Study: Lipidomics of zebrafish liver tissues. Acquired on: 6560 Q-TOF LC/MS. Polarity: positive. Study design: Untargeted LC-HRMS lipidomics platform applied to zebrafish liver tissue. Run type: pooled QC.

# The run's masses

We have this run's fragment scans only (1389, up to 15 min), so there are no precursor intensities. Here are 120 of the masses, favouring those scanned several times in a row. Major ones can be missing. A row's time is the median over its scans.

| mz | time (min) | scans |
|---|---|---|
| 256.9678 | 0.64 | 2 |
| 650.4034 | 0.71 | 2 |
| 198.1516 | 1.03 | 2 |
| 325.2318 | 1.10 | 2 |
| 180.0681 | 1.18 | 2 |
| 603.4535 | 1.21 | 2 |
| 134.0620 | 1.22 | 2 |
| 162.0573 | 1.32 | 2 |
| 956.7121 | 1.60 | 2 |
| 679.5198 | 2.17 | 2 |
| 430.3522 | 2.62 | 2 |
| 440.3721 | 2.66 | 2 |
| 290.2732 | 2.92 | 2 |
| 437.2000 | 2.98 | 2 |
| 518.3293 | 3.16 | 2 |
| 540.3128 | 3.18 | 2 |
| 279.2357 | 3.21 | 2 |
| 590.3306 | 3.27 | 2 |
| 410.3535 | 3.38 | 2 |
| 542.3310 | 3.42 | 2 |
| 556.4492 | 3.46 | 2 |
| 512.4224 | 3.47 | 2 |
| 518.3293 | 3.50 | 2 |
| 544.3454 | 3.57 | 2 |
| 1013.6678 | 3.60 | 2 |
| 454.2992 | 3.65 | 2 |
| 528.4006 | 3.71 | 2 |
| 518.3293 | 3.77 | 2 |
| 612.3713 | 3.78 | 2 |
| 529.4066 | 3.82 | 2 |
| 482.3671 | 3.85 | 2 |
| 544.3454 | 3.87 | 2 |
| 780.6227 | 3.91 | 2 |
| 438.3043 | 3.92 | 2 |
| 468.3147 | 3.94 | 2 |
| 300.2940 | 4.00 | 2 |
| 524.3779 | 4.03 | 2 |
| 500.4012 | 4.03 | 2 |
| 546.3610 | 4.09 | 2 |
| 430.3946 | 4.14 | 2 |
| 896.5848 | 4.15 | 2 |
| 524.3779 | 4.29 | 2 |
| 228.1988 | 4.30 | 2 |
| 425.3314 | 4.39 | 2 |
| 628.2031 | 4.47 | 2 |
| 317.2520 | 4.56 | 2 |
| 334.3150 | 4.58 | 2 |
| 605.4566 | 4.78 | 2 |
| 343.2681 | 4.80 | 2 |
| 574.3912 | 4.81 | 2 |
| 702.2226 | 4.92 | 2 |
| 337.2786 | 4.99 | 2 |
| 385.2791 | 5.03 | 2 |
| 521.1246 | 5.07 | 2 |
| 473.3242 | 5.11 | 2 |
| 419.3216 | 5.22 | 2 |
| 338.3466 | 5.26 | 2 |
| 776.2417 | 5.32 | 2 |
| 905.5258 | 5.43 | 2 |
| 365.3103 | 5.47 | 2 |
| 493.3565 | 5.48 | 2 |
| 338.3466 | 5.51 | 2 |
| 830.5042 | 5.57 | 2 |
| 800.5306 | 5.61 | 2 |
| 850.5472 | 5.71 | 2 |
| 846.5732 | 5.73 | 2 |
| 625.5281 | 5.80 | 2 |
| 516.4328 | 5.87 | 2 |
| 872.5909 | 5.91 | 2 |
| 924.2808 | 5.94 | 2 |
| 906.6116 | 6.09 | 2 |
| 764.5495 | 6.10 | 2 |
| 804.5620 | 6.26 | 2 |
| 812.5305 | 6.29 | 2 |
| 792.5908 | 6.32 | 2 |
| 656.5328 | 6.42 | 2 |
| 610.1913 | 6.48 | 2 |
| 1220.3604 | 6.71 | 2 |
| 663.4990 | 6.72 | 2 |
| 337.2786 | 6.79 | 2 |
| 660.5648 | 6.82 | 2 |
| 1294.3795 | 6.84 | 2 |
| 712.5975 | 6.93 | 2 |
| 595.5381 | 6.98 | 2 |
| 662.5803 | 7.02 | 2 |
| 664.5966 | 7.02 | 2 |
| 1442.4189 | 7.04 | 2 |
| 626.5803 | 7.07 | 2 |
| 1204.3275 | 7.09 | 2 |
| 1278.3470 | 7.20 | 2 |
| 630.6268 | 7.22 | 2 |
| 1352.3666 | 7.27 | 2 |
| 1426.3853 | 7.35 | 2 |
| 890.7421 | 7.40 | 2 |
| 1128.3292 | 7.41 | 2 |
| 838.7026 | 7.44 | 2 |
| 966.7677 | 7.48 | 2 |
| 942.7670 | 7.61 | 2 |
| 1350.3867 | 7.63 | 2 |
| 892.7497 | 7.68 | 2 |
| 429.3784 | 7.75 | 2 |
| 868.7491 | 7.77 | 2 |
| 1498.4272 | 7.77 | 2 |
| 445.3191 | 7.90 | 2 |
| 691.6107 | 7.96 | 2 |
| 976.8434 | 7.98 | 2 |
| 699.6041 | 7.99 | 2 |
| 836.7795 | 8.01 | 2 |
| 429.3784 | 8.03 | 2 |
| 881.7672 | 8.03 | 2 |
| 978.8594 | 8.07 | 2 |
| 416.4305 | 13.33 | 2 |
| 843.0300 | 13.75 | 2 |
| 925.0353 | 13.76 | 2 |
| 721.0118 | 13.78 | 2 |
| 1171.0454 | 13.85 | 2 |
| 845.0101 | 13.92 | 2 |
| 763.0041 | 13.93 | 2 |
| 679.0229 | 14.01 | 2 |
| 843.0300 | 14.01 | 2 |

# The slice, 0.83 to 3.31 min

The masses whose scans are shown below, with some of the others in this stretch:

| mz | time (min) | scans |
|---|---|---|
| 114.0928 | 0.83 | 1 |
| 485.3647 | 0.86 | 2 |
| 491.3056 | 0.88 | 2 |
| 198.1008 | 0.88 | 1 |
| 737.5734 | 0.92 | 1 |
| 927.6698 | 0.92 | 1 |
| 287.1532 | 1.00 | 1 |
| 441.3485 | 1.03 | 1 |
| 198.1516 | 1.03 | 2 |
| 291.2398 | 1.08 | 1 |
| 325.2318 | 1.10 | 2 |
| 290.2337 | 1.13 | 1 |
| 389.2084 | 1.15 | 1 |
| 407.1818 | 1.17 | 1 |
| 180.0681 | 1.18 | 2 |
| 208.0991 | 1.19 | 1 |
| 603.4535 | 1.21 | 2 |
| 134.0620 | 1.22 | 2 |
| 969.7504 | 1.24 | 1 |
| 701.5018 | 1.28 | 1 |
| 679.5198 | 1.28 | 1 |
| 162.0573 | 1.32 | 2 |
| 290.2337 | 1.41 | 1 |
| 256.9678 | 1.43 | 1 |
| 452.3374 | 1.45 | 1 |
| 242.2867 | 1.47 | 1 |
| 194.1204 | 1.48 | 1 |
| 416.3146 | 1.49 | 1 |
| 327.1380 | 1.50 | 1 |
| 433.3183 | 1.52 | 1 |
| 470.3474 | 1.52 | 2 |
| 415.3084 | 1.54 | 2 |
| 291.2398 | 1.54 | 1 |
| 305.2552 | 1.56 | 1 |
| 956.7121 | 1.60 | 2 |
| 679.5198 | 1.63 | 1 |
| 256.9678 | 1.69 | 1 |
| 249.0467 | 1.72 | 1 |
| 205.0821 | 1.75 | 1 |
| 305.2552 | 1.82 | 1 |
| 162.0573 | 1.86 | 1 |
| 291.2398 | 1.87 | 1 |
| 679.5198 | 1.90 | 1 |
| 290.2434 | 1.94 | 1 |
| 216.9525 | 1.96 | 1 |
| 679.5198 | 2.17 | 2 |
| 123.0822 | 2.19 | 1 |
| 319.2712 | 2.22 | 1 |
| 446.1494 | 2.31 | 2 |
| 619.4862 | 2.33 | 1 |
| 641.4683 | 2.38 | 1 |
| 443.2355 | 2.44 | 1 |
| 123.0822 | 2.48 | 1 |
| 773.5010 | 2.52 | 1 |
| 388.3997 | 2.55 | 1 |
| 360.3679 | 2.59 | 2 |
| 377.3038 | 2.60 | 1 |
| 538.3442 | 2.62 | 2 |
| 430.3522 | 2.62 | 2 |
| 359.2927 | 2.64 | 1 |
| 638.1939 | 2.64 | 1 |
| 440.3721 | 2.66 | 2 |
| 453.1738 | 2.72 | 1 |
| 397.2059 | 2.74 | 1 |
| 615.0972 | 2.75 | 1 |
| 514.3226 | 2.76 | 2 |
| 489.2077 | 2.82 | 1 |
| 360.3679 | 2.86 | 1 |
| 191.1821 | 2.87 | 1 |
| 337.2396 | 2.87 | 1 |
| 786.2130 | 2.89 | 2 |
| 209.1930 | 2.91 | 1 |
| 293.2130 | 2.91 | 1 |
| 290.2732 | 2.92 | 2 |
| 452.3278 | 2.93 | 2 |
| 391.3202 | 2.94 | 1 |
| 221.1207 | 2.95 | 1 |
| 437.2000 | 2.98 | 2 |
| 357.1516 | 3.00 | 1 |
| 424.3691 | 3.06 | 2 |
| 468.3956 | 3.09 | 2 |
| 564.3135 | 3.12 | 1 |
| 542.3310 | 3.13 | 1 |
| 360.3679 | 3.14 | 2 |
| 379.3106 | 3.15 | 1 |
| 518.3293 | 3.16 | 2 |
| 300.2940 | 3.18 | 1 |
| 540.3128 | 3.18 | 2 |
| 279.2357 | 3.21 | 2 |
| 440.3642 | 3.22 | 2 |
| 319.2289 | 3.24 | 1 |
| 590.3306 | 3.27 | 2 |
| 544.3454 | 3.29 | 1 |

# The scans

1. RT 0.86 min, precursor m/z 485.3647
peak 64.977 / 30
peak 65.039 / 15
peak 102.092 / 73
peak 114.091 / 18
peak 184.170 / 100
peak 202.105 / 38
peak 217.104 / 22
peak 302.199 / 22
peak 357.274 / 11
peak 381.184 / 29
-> Tentatively CC1(C)CC(OC(=O)CCC(=O)OC2CC(C)(C)N(CCO)C(C)(C)C2)CC(C)(C)N1CCO (C26H48N2O6, [M+H]+). A better scan would help confirm this. Estimated probability 0.52.
Candidates for C26H48N2O6 [M+H]+, with the chance of each:
CC1(C)CC(OC(=O)CCC(=O)OC2CC(C)(C)N(CCO)C(C)(C)C2)CC(C)(C)N1CCO: 0.52
CCON1C(C)(C)CC(OC(=O)CCC(=O)OC2CC(C)(C)N(OCC)C(C)(C)C2)CC1(C)C: 0.04
not listed: 0.44
Peak assignments:
357.274 C19H37N2O4+
184.170 C11H22NO+
114.091 C6H12NO+
102.092 C5H12NO+
65.039 C5H5+

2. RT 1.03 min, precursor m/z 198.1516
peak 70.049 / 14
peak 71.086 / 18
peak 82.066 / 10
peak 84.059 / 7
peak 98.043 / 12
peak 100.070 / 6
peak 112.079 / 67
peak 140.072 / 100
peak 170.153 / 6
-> Ion formula probably C11H20NO2+. This spectrum alone may not be enough to confirm it. Much of the strong signal is not assigned to this ion.

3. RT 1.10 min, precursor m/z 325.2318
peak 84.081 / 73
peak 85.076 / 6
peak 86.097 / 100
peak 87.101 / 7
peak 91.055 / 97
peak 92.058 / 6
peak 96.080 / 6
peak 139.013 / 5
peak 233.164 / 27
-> Likely Denatonium, CC[N+](CC)(CC(=O)Nc1c(C)cccc1C)Cc1ccccc1 (C21H29N2O, [M]+). Estimated probability 0.89. Likely class: Carboxylic acids and derivatives.
Candidates for C21H29N2O [M]+, with the chance of each:
Denatonium, CC[N+](CC)(CC(=O)Nc1c(C)cccc1C)Cc1ccccc1: 0.89
not listed: 0.11
Peak assignments:
233.164 C14H21N2O+ loss of C7H8
96.080 C6H10N+
91.055 C7H7+ benzyl/tropylium
86.097 C5H12N+
85.076 C4H9N2+
84.081 C5H10N+

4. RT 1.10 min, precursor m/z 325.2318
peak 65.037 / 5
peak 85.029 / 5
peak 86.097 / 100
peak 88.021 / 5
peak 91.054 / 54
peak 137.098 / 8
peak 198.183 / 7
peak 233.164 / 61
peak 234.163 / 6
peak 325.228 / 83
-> Likely Denatonium, CC[N+](CC)(CC(=O)Nc1c(C)cccc1C)Cc1ccccc1 (C21H29N2O, [M]+). Estimated probability 0.89. Likely class: Carboxylic acids and derivatives.
Candidates for C21H29N2O [M]+, with the chance of each:
Denatonium, CC[N+](CC)(CC(=O)Nc1c(C)cccc1C)Cc1ccccc1: 0.89
not listed: 0.11
Peak assignments:
325.228 precursor
233.164 C14H21N2O+ loss of C7H8
91.054 C7H7+ benzyl/tropylium
86.097 C5H12N+

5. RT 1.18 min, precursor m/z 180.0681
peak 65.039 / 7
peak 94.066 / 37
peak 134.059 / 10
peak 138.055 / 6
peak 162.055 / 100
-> Tentatively 3-acetamidobenzoic acid, CC(=O)Nc1cccc(C(=O)O)c1 (C9H9NO3, [M+H]+). Estimated probability 0.52.
Candidates for C9H9NO3 [M+H]+, with the chance of each:
3-acetamidobenzoic acid, CC(=O)Nc1cccc(C(=O)O)c1: 0.52
not listed: 0.48
Peak assignments:
162.055 C9H8NO2+ loss of H2O
138.055 C7H8NO2+ loss of C2H2O
134.059 C8H8NO+ loss of CH2O2
94.066 C6H8N+ loss of C3H2O3
65.039 C5H5+

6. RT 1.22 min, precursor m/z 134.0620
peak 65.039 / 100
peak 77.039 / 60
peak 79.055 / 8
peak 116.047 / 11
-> The ion is C8H8NO+. Possibly formed in the source. Estimated probability 1.00.
Peak assignments:
79.055 C6H7+ loss of C2HNO
77.039 C6H5+ loss of C2H3NO
65.039 C5H5+ loss of C3H3NO

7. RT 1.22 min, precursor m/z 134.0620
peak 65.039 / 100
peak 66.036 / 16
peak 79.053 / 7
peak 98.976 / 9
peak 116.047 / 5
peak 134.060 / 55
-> C5H9FNO2+; most likely C5H8FNO2 as [M+H]+. No structure assigned. Estimated probability 0.77.
Candidates for C5H8FNO2 [M+H]+, with the chance of each:
fluciclovine, NC1(C(=O)O)CC(F)C1: 0.46
not listed: 0.54
Peak assignments:
134.060 precursor
66.036 CH5FNO+ loss of C4H4O

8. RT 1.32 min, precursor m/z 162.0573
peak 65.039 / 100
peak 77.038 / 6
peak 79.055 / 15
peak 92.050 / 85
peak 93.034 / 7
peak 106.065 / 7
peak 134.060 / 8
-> The ion is C9H8NO2+. Estimated probability 1.00.
Candidates for C9H9NO3 [M+H-H2O]+, with the chance of each:
3-acetamidobenzoic acid, CC(=O)Nc1cccc(C(=O)O)c1: 0.24
4-Acetamidobenzoic acid, CC(=O)Nc1ccc(C(=O)O)cc1: 0.06
not listed: 0.70
Peak assignments:
134.060 C8H8NO+ loss of CO
106.065 C7H8N+ loss of C2O2
93.034 C6H5O+ loss of C3H3NO
92.050 C6H6N+ loss of C3H2O2
79.055 C6H7+ loss of C3HNO2
77.038 C6H5+ loss of C3H3NO2
65.039 C5H5+ loss of C4H3NO2

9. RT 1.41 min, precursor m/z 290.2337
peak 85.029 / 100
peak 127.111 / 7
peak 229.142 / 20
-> Candidate ion formulas, none certain: C15H32NO4+ 0.41. By mass alone: 85.029 C4H5O2+.

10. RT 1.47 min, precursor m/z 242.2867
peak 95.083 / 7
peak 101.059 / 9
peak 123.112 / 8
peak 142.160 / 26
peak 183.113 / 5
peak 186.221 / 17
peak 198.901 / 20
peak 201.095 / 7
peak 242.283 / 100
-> Tentatively Tetrabutylammonium, CCCC[N+](CCCC)(CCCC)CCCC (C16H36N, [M]+).

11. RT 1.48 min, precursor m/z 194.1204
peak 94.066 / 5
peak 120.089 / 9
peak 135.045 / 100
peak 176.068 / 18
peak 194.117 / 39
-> Ion formula probably C11H16NO2+. A better scan would help confirm this. Estimated probability 0.73.
Peak assignments:
194.117 precursor
135.045 C8H7O2+ loss of C3H9N

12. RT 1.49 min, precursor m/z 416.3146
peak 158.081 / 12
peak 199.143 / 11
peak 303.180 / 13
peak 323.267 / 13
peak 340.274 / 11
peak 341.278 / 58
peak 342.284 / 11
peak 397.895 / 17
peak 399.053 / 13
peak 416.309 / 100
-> Candidate ion formulas, none certain: C21H42N3O5+ 0.13. Losses from the precursor: C2H5NO2 to 341.278. By mass alone: 158.081 C7H12NO3+.

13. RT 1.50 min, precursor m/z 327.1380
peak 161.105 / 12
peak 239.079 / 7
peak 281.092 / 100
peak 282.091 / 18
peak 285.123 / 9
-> Tentatively Ethyl 3-(4-acetamidobenzamido)benzoate, CCOC(=O)c1cccc(NC(=O)c2ccc(NC(C)=O)cc2)c1 or a related isomer (C18H18N2O4, [M+H]+). Estimated probability 0.52. Likely class: Benzene and substituted derivatives.
Candidates for C18H18N2O4 [M+H]+, with the chance of each:
Ethyl 3-(4-acetamidobenzamido)benzoate, CCOC(=O)c1cccc(NC(=O)c2ccc(NC(C)=O)cc2)c1: 0.11
ethyl 3-[(3-acetamidobenzoyl)amino]benzoate, CCOC(=O)c1cccc(NC(=O)c2cccc(NC(C)=O)c2)c1: 0.10
ethyl 4-[(3-acetamidobenzoyl)amino]benzoate, CCOC(=O)c1ccc(NC(=O)c2cccc(NC(C)=O)c2)cc1: 0.04
not listed: 0.75
Peak assignments:
285.123 C16H17N2O3+ loss of C2H2O
281.092 C16H13N2O3+ loss of C2H6O

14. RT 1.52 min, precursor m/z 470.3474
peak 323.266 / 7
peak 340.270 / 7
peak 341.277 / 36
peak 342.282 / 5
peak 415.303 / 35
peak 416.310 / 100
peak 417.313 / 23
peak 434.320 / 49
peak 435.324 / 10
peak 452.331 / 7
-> Losses from the precursor: 2 H2O to 434.320, 3 H2O to 416.310.

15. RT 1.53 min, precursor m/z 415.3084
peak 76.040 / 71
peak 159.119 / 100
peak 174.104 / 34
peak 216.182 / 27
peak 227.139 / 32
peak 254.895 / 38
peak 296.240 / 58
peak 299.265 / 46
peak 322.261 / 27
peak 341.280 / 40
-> By mass alone: 76.040 C2H6NO2+.

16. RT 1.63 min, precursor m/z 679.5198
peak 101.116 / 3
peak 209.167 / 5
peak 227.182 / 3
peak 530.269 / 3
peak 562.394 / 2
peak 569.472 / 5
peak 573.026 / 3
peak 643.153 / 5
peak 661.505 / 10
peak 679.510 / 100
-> Ion formula probably C40H71O8+.

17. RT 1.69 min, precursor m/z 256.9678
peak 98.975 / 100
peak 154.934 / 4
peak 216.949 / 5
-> Likely inorganic or metal-containing ion. A better scan would help confirm this. Estimated probability 0.61.

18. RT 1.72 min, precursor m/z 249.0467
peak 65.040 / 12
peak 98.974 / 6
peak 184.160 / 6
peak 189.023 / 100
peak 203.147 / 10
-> Losses from the precursor: C2H4O2 to 189.023.

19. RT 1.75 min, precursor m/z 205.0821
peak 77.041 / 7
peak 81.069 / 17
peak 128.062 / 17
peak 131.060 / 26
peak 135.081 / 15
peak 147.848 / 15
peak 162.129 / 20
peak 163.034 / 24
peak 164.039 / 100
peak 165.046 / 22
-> C11H13N2S+; most likely C11H12N2S as [M+H]+. No structure assigned. A better scan would help confirm this. Estimated probability 0.88.
Candidates for C11H12N2S [M+H]+, with the chance of each:
6-methyl-2-prop-2-enylsulfanyl-1H-benzimidazole, C=CCSc1nc2ccc(C)cc2[nH]1: 0.17
not listed: 0.83
Peak assignments:
164.039 C8H8N2S+•
131.060 C8H7N2+ loss of C3H6S
128.062 C10H8+•
77.041 C3H9S+

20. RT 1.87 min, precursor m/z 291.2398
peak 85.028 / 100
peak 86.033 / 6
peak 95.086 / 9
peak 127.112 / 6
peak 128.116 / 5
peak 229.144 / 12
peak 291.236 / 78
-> By mass alone: 95.086 C7H11+, 85.028 C4H5O2+.

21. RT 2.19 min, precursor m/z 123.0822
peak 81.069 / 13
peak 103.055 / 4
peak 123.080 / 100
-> Ion formula probably C8H11O+. A better scan would help confirm this. Estimated probability 0.82.
Candidates for C8H10O [M+H]+, with the chance of each:
4-Methylanisole, COc1ccc(C)cc1: 0.23
3-Methylanisole, COc1cccc(C)c1: 0.06
(2,3-dimethylcyclopenta-2,4-dien-1-ylidene)methanol, CC1=C(C)C(=CO)C=C1: 0.03
not listed: 0.68
Peak assignments:
123.080 precursor
81.069 C6H9+ loss of C2H2O

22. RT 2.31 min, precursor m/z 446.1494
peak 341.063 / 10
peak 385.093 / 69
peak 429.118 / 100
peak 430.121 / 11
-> C22H24NO9+; most likely C22H20O9 as [M+NH4]+. No structure assigned. Estimated probability 0.92. Likely class: Carboxylic acids and derivatives.
Candidates for C22H20O9 [M+NH4]+, with the chance of each:
O=C1OCCOCCOC(=O)c2ccc(cc2)C(=O)OCCOC(=O)c2ccc1cc2: 0.44
O=C1OCCOCCOC(=O)c2cccc(c2)C(=O)OCCOC(=O)c2cccc1c2: 0.25
not listed: 0.31
Peak assignments:
429.118 C22H21O9+ loss of NH3
385.093 C20H17O8+ loss of C2H7NO
341.063 C18H13O7+

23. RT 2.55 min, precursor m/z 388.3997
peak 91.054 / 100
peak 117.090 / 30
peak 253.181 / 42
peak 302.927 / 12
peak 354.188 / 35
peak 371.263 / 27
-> The ion is C27H50N+. A better scan would help confirm this.

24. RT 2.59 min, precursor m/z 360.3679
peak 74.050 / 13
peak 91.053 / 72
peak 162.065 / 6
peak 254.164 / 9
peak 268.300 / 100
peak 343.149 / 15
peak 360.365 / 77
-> Tentatively Cetalkonium, CCCCCCCCCCCCCCCC[N+](C)(C)Cc1ccccc1 or a related isomer (C25H46N, [M]+). A better scan would help confirm this. Estimated probability 0.63.
Candidates for C25H46N [M]+, with the chance of each:
Cetalkonium, CCCCCCCCCCCCCCCC[N+](C)(C)Cc1ccccc1: 0.27
benzyl-ethyl-methyl-pentadecylazanium, CCCCCCCCCCCCCCC[N+](C)(CC)Cc1ccccc1: 0.04
not listed: 0.69
Peak assignments:
360.365 precursor
268.300 C18H38N+ loss of C7H8
91.053 C7H7+

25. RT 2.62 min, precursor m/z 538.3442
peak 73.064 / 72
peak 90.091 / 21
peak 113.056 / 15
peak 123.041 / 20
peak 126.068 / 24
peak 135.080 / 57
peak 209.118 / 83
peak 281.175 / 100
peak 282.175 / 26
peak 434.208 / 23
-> The ion is C29H48NO8+. Estimated probability 0.95. Likely class: Benzene and substituted derivatives. A better scan would help confirm this.
Peak assignments:
281.175 C16H25O4+
209.118 C12H17O3+
135.080 C9H11O+
73.064 C4H9O+

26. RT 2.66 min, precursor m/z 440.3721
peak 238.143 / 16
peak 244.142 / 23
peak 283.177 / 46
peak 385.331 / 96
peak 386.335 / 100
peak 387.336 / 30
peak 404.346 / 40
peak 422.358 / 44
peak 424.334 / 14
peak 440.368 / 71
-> Losses from the precursor: H2O to 422.358, 2 H2O to 404.346, 3 H2O to 386.335.

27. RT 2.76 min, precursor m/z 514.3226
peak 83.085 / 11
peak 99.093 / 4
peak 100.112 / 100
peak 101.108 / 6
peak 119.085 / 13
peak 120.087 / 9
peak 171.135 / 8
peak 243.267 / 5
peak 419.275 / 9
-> Ion formula probably C30H44NO6+. A better scan would help confirm this. Estimated probability 0.79.
Peak assignments:
243.267 C16H35O+
119.085 C9H11+
100.112 C6H14N+
83.085 C6H11+

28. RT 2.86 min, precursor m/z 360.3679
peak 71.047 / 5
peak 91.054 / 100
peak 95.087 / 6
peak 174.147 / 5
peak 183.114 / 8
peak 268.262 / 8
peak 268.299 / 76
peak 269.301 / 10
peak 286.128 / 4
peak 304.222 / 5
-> Tentatively Cetalkonium, CCCCCCCCCCCCCCCC[N+](C)(C)Cc1ccccc1 or a related isomer (C25H46N, [M]+). A better scan would help confirm this. Estimated probability 0.67.
Candidates for C25H46N [M]+, with the chance of each:
Cetalkonium, CCCCCCCCCCCCCCCC[N+](C)(C)Cc1ccccc1: 0.44
benzyl-ethyl-methyl-pentadecylazanium, CCCCCCCCCCCCCCC[N+](C)(CC)Cc1ccccc1: 0.07
not listed: 0.49
Peak assignments:
268.299 C18H38N+ loss of C7H8
91.054 C7H7+

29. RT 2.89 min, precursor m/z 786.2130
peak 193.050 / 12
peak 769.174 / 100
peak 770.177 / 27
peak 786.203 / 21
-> Likely O=C1OCCOC(=O)c2ccc(cc2)C(=O)OCCOC(=O)c2ccc(cc2)C(=O)OCCOC(=O)c2ccc(cc2)C(=O)OCCOC(=O)c2ccc1cc2 (C40H32O16, [M+NH4]+). Estimated probability 0.72.
Candidates for C40H32O16 [M+NH4]+, with the chance of each:
O=C1OCCOC(=O)c2ccc(cc2)C(=O)OCCOC(=O)c2ccc(cc2)C(=O)OCCOC(=O)c2ccc(cc2)C(=O)OCCOC(=O)c2ccc1cc2: 0.72
not listed: 0.28
Peak assignments:
786.203 precursor
769.174 C40H33O16+ loss of NH3
193.050 C10H9O4+

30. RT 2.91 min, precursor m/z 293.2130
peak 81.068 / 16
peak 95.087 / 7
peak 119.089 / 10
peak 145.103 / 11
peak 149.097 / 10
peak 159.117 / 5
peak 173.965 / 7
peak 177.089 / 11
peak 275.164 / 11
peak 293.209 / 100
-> Ion formula probably C18H29O3+. This spectrum alone may not be enough to confirm it.

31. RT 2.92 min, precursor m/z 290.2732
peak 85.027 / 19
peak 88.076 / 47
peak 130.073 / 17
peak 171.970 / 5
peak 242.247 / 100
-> C16H36NO3+; most likely C16H35NO3 as [M+H]+. No structure assigned. A better scan would help confirm this. Estimated probability 0.82.
Candidates, with the chance of each:
hydroxyhexadecanoate, CCCCCCCCCCCCCCC(O)C(=O)O as [M+NH4]+: 0.10
16-hydroxypalmitic acid, O=C(O)CCCCCCCCCCCCCCCO as [M+NH4]+: 0.03
N,N-bis(2-hydroxyethyl)dodecan-1-amine oxide, CCCCCCCCCCCC[N+]([O-])(CCO)CCO as [M+H]+: 0.03
not listed: 0.84
Peak assignments:
242.247 C15H32NO+ loss of CH4O2
88.076 C4H10NO+

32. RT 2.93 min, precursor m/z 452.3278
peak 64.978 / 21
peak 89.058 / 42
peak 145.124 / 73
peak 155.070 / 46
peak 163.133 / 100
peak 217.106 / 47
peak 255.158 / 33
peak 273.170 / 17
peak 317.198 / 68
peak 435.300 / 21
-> The ion is C22H46NO8+. A better scan would help confirm this.

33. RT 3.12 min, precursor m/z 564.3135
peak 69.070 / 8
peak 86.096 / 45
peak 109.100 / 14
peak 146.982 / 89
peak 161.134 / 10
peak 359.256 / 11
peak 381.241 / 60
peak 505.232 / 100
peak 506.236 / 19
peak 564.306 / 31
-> Likely the lipid LPC 20:5 (C28H48NO7P, [M+Na]+). Estimated probability 0.77.
Peak assignments:
564.306 precursor
505.232 C25H39NaO7P+ loss of C3H9N
146.982 C2H5NaO4P+
86.096 C5H12N+
69.070 C5H9+

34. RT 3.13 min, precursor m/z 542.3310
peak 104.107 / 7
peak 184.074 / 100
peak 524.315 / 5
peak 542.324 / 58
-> Appears at about the same time as scan 33, and together they fit one molecule, C28H48NO7P, as [M+Na]+ there and [M+H]+ here. Fragments are those of a lysophosphatidylcholine. Mass fits LPC 20:5, C28H48NO7P, as [M+H]+. The chain is known only by its carbons and double bonds.
Peak assignments:
542.324 precursor
524.315 C28H47NO6P+ loss of H2O
184.074 C5H15NO4P+
104.107 C5H14NO+

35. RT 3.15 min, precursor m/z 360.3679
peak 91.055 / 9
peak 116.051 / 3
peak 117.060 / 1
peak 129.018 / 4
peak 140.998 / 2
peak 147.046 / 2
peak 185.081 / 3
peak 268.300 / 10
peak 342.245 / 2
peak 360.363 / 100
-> Tentatively Cetalkonium, CCCCCCCCCCCCCCCC[N+](C)(C)Cc1ccccc1 or a related isomer (C25H46N, [M]+). Estimated probability 0.56. Likely class: Benzene and substituted derivatives. A better scan would help confirm this.
Peak assignments:
360.363 precursor
268.300 C18H38N+ loss of C7H8
91.055 C7H7+

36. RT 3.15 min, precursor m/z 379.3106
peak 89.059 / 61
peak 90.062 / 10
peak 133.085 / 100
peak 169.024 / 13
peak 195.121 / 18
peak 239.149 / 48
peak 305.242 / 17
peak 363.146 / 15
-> C20H43O6+; most likely C20H42O6 as [M+H]+. No structure assigned. Estimated probability 0.94. Likely class: Organooxygen compounds.
Peak assignments:
239.149 C10H23O6+
133.085 C6H13O3+
89.059 C4H9O2+

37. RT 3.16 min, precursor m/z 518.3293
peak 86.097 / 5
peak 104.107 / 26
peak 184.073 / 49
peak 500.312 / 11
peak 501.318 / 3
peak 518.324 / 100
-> [M+H]+ of LPC 18:3, C26H48NO7P (rule-based lipid annotation).
Peak assignments:
518.324 precursor
500.312 C26H47NO6P+ loss of H2O
184.073 C5H15NO4P+
104.107 C5H14NO+
86.097 C5H12N+

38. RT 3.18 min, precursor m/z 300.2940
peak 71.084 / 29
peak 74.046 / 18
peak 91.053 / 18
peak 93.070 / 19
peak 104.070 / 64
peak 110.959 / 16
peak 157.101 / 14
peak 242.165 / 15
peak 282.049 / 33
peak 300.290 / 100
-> Ion formula probably C18H38NO2+. A better scan would help confirm this.

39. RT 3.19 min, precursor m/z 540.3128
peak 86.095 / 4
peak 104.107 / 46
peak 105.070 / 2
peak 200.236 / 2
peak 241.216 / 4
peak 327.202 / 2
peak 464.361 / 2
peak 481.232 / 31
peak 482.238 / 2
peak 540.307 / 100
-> Appears at about the same time as scan 37, and the two masses fit one molecule, C26H48NO7P, as [M+H]+ there and [M+Na]+ here. That would make the ion C26H48NNaO7P+.
Peak assignments:
540.307 precursor
481.232 C23H39NaO7P+ loss of C3H9N
241.216 C15H29O2+
200.236 C13H30N+
105.070 C8H9+
104.107 C5H14NO+

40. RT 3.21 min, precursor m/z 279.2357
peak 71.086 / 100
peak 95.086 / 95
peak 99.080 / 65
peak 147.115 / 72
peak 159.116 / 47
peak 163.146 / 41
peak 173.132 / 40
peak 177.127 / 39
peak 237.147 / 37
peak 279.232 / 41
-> Ion formula probably C18H31O2+. Estimated probability 0.87.
Peak assignments:
279.232 precursor
177.127 C12H17O+
99.080 C6H11O+
95.086 C7H11+
71.086 C5H11+

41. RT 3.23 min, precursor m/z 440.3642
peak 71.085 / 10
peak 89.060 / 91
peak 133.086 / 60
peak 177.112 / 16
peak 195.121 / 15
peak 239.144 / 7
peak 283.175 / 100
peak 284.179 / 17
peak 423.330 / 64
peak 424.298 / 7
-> Tentatively CCCCCCCCCCOCCOCCOCCOCCOCCOCCO or a related isomer (C22H46O7, [M+NH4]+). Estimated probability 0.51. Likely class: Organooxygen compounds.
Candidates for C22H46O7 [M+NH4]+, with the chance of each:
CCCCCCCCCCOCCOCCOCCOCCOCCOCCO: 0.42
CCCCCCCCC(C)OCCOCCOCCOCCOCCOCCO (in silico): 0.05
CCCCCC(CCC)COCCOCCOCCOCCOCCOCCO: 0.05
not listed: 0.48
Peak assignments:
423.330 C22H47O7+ loss of NH3
283.175 C12H27O7+
177.112 C8H17O4+
133.086 C6H13O3+
89.060 C4H9O2+
71.085 C5H11+

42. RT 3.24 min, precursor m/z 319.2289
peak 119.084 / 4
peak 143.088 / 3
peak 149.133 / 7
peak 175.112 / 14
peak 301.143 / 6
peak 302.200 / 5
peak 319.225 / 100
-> Ion formula probably C20H31O3+. Estimated probability 0.81.
Candidates for C20H30O3 [M+H]+, with the chance of each:
C=CC1(C)C=C2C(=O)CC3C(C)(C)CC(O)C(O)C3(C)C2CC1: 0.11
not listed: 0.89
Peak assignments:
319.225 precursor
175.112 C12H15O+
149.133 C11H17+

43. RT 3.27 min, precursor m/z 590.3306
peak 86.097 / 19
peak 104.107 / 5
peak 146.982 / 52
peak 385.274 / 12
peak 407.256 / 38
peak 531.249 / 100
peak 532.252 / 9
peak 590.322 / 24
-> Tentatively the lipid LPC 22:6 (C30H50NO7P, [M+Na]+). Estimated probability 0.62.
Peak assignments:
590.322 precursor
531.249 C27H41NaO7P+ loss of C3H9N
385.274 C25H37O3+
146.982 C2H5NaO4P+
104.107 C5H14NO+
86.097 C5H12N+

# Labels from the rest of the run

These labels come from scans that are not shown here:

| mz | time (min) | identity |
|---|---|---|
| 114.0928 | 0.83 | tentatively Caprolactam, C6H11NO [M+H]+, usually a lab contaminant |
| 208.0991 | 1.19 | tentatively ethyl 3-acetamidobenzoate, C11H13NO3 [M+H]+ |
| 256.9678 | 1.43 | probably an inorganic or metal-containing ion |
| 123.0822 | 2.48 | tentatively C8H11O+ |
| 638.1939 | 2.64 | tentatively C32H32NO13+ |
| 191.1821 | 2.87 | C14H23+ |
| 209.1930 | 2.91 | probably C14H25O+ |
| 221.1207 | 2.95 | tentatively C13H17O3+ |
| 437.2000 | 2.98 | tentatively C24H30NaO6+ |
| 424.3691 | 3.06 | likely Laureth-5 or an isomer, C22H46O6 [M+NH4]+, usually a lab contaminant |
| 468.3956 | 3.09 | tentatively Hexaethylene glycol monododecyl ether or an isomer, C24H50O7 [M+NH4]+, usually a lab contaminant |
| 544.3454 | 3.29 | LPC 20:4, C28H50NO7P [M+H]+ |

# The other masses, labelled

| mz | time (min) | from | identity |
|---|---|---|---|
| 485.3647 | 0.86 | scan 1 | tentatively CC1(C)CC(OC(=O)CCC(=O)OC2CC(C)(C)N(CCO)C(C)(C)C2)CC(C)(C)N1CCO, C26H48N2O6 [M+H]+, usually a lab contaminant |
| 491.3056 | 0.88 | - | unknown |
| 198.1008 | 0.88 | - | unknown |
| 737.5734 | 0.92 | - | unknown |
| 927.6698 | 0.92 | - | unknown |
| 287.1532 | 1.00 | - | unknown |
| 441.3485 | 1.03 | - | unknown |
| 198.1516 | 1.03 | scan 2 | tentatively C11H20NO2+ (the spectrum may be mixed) |
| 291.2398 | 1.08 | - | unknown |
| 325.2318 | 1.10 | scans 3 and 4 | likely Denatonium, C21H29N2O [M]+, usually a lab contaminant |
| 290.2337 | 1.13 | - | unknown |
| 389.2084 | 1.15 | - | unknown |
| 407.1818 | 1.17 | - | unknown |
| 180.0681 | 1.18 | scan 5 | tentatively 3-acetamidobenzoic acid, C9H9NO3 [M+H]+ |
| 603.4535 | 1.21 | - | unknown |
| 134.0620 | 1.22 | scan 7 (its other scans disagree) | probably C5H8FNO2 [M+H]+ |
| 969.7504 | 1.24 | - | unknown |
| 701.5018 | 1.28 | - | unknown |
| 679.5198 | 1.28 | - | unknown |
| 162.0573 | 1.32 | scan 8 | C9H8NO2+ |
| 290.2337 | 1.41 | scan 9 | unknown |
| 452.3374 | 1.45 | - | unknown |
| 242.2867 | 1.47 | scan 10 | tentatively Tetrabutylammonium, C16H36N [M]+, usually a lab contaminant |
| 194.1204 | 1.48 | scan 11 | tentatively C11H16NO2+ |
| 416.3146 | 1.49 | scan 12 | unknown |
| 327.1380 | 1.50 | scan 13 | tentatively Ethyl 3-(4-acetamidobenzamido)benzoate or an isomer, C18H18N2O4 [M+H]+ |
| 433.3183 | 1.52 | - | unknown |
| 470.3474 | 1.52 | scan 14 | unknown |
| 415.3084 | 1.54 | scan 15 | unknown |
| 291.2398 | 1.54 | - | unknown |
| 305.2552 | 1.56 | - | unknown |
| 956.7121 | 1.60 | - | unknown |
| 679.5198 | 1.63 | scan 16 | tentatively C40H71O8+ |
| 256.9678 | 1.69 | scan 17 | probably an inorganic or metal-containing ion |
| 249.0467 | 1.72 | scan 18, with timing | probably [M+2Na-H]+ of the molecule that gives 205.0821 (C11H12N2S) |
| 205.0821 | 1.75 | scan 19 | probably C11H12N2S [M+H]+ |
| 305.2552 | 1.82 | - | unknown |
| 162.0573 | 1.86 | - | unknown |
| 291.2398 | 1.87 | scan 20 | unknown |
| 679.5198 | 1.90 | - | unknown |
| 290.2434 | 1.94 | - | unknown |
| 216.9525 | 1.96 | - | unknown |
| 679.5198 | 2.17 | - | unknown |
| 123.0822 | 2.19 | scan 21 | tentatively C8H11O+ |
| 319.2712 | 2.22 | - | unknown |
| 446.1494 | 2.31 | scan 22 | probably C22H20O9 [M+NH4]+ |
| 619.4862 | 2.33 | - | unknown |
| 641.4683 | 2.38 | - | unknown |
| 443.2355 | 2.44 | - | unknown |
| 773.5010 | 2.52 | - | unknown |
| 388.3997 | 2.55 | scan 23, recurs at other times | probably C27H50N+ (perhaps background, or a peak's tail) |
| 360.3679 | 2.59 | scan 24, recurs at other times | tentatively Cetalkonium or an isomer, C25H46N [M]+, usually a lab contaminant (perhaps background, or a peak's tail) |
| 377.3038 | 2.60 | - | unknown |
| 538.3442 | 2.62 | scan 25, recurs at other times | probably C29H48NO8+ (perhaps background, or a peak's tail) |
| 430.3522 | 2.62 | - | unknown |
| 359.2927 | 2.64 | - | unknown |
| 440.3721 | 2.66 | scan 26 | unknown |
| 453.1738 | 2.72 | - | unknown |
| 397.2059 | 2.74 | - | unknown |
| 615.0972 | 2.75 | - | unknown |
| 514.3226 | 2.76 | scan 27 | tentatively C30H44NO6+ |
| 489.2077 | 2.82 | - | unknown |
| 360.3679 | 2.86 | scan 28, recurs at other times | tentatively Cetalkonium or an isomer, C25H46N [M]+, usually a lab contaminant (perhaps background, or a peak's tail) |
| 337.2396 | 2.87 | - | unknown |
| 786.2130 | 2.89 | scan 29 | likely O=C1OCCOC(=O)c2ccc(cc2)C(=O)OCCOC(=O)c2ccc(cc2)C(=O)OCCOC(=O)c2ccc(cc2)C(=O)OCCOC(=O)c2ccc1cc2, C40H32O16 [M+NH4]+, usually a lab contaminant |
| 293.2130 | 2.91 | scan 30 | tentatively C18H29O3+ |
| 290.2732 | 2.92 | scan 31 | probably C16H35NO3 [M+H]+ |
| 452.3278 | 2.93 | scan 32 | probably C22H46NO8+ |
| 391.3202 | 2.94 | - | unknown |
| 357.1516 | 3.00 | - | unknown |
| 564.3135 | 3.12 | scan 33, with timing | probably [M+Na]+ of the molecule that gives 542.3310 (LPC 20:5) |
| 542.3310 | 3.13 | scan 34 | LPC 20:5, C28H48NO7P [M+H]+ |
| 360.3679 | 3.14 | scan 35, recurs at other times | tentatively Cetalkonium or an isomer, C25H46N [M]+, usually a lab contaminant (perhaps background, or a peak's tail) |
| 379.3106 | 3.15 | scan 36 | probably C20H42O6 [M+H]+ |
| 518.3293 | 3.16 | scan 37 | LPC 18:3, C26H48NO7P [M+H]+ |
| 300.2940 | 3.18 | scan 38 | tentatively C18H38NO2+ |
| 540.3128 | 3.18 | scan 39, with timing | probably [M+Na]+ of the molecule that gives 518.3293 (LPC 18:3) |
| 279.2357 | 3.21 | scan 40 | tentatively C18H31O2+ |
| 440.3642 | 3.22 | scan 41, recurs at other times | tentatively CCCCCCCCCCOCCOCCOCCOCCOCCOCCO or an isomer, C22H46O7 [M+NH4]+, usually a lab contaminant (perhaps background, or a peak's tail) |
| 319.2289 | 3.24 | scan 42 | tentatively C20H31O3+ |
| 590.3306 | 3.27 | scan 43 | tentatively LPC 22:6, C30H50NO7P [M+Na]+ |

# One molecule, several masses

- At 1.75 min, 2 masses probably come from one molecule, C11H12N2S: 205.0821 [M+H]+ and 249.0467 [M+2Na-H]+.
- At 3.13 min, 2 masses probably come from one molecule, LPC 20:5 (C28H48NO7P): 542.3310 [M+H]+ and 564.3135 [M+Na]+.
- At 3.16 min, 2 masses probably come from one molecule, LPC 18:3 (C26H48NO7P): 518.3293 [M+H]+ and 540.3128 [M+Na]+.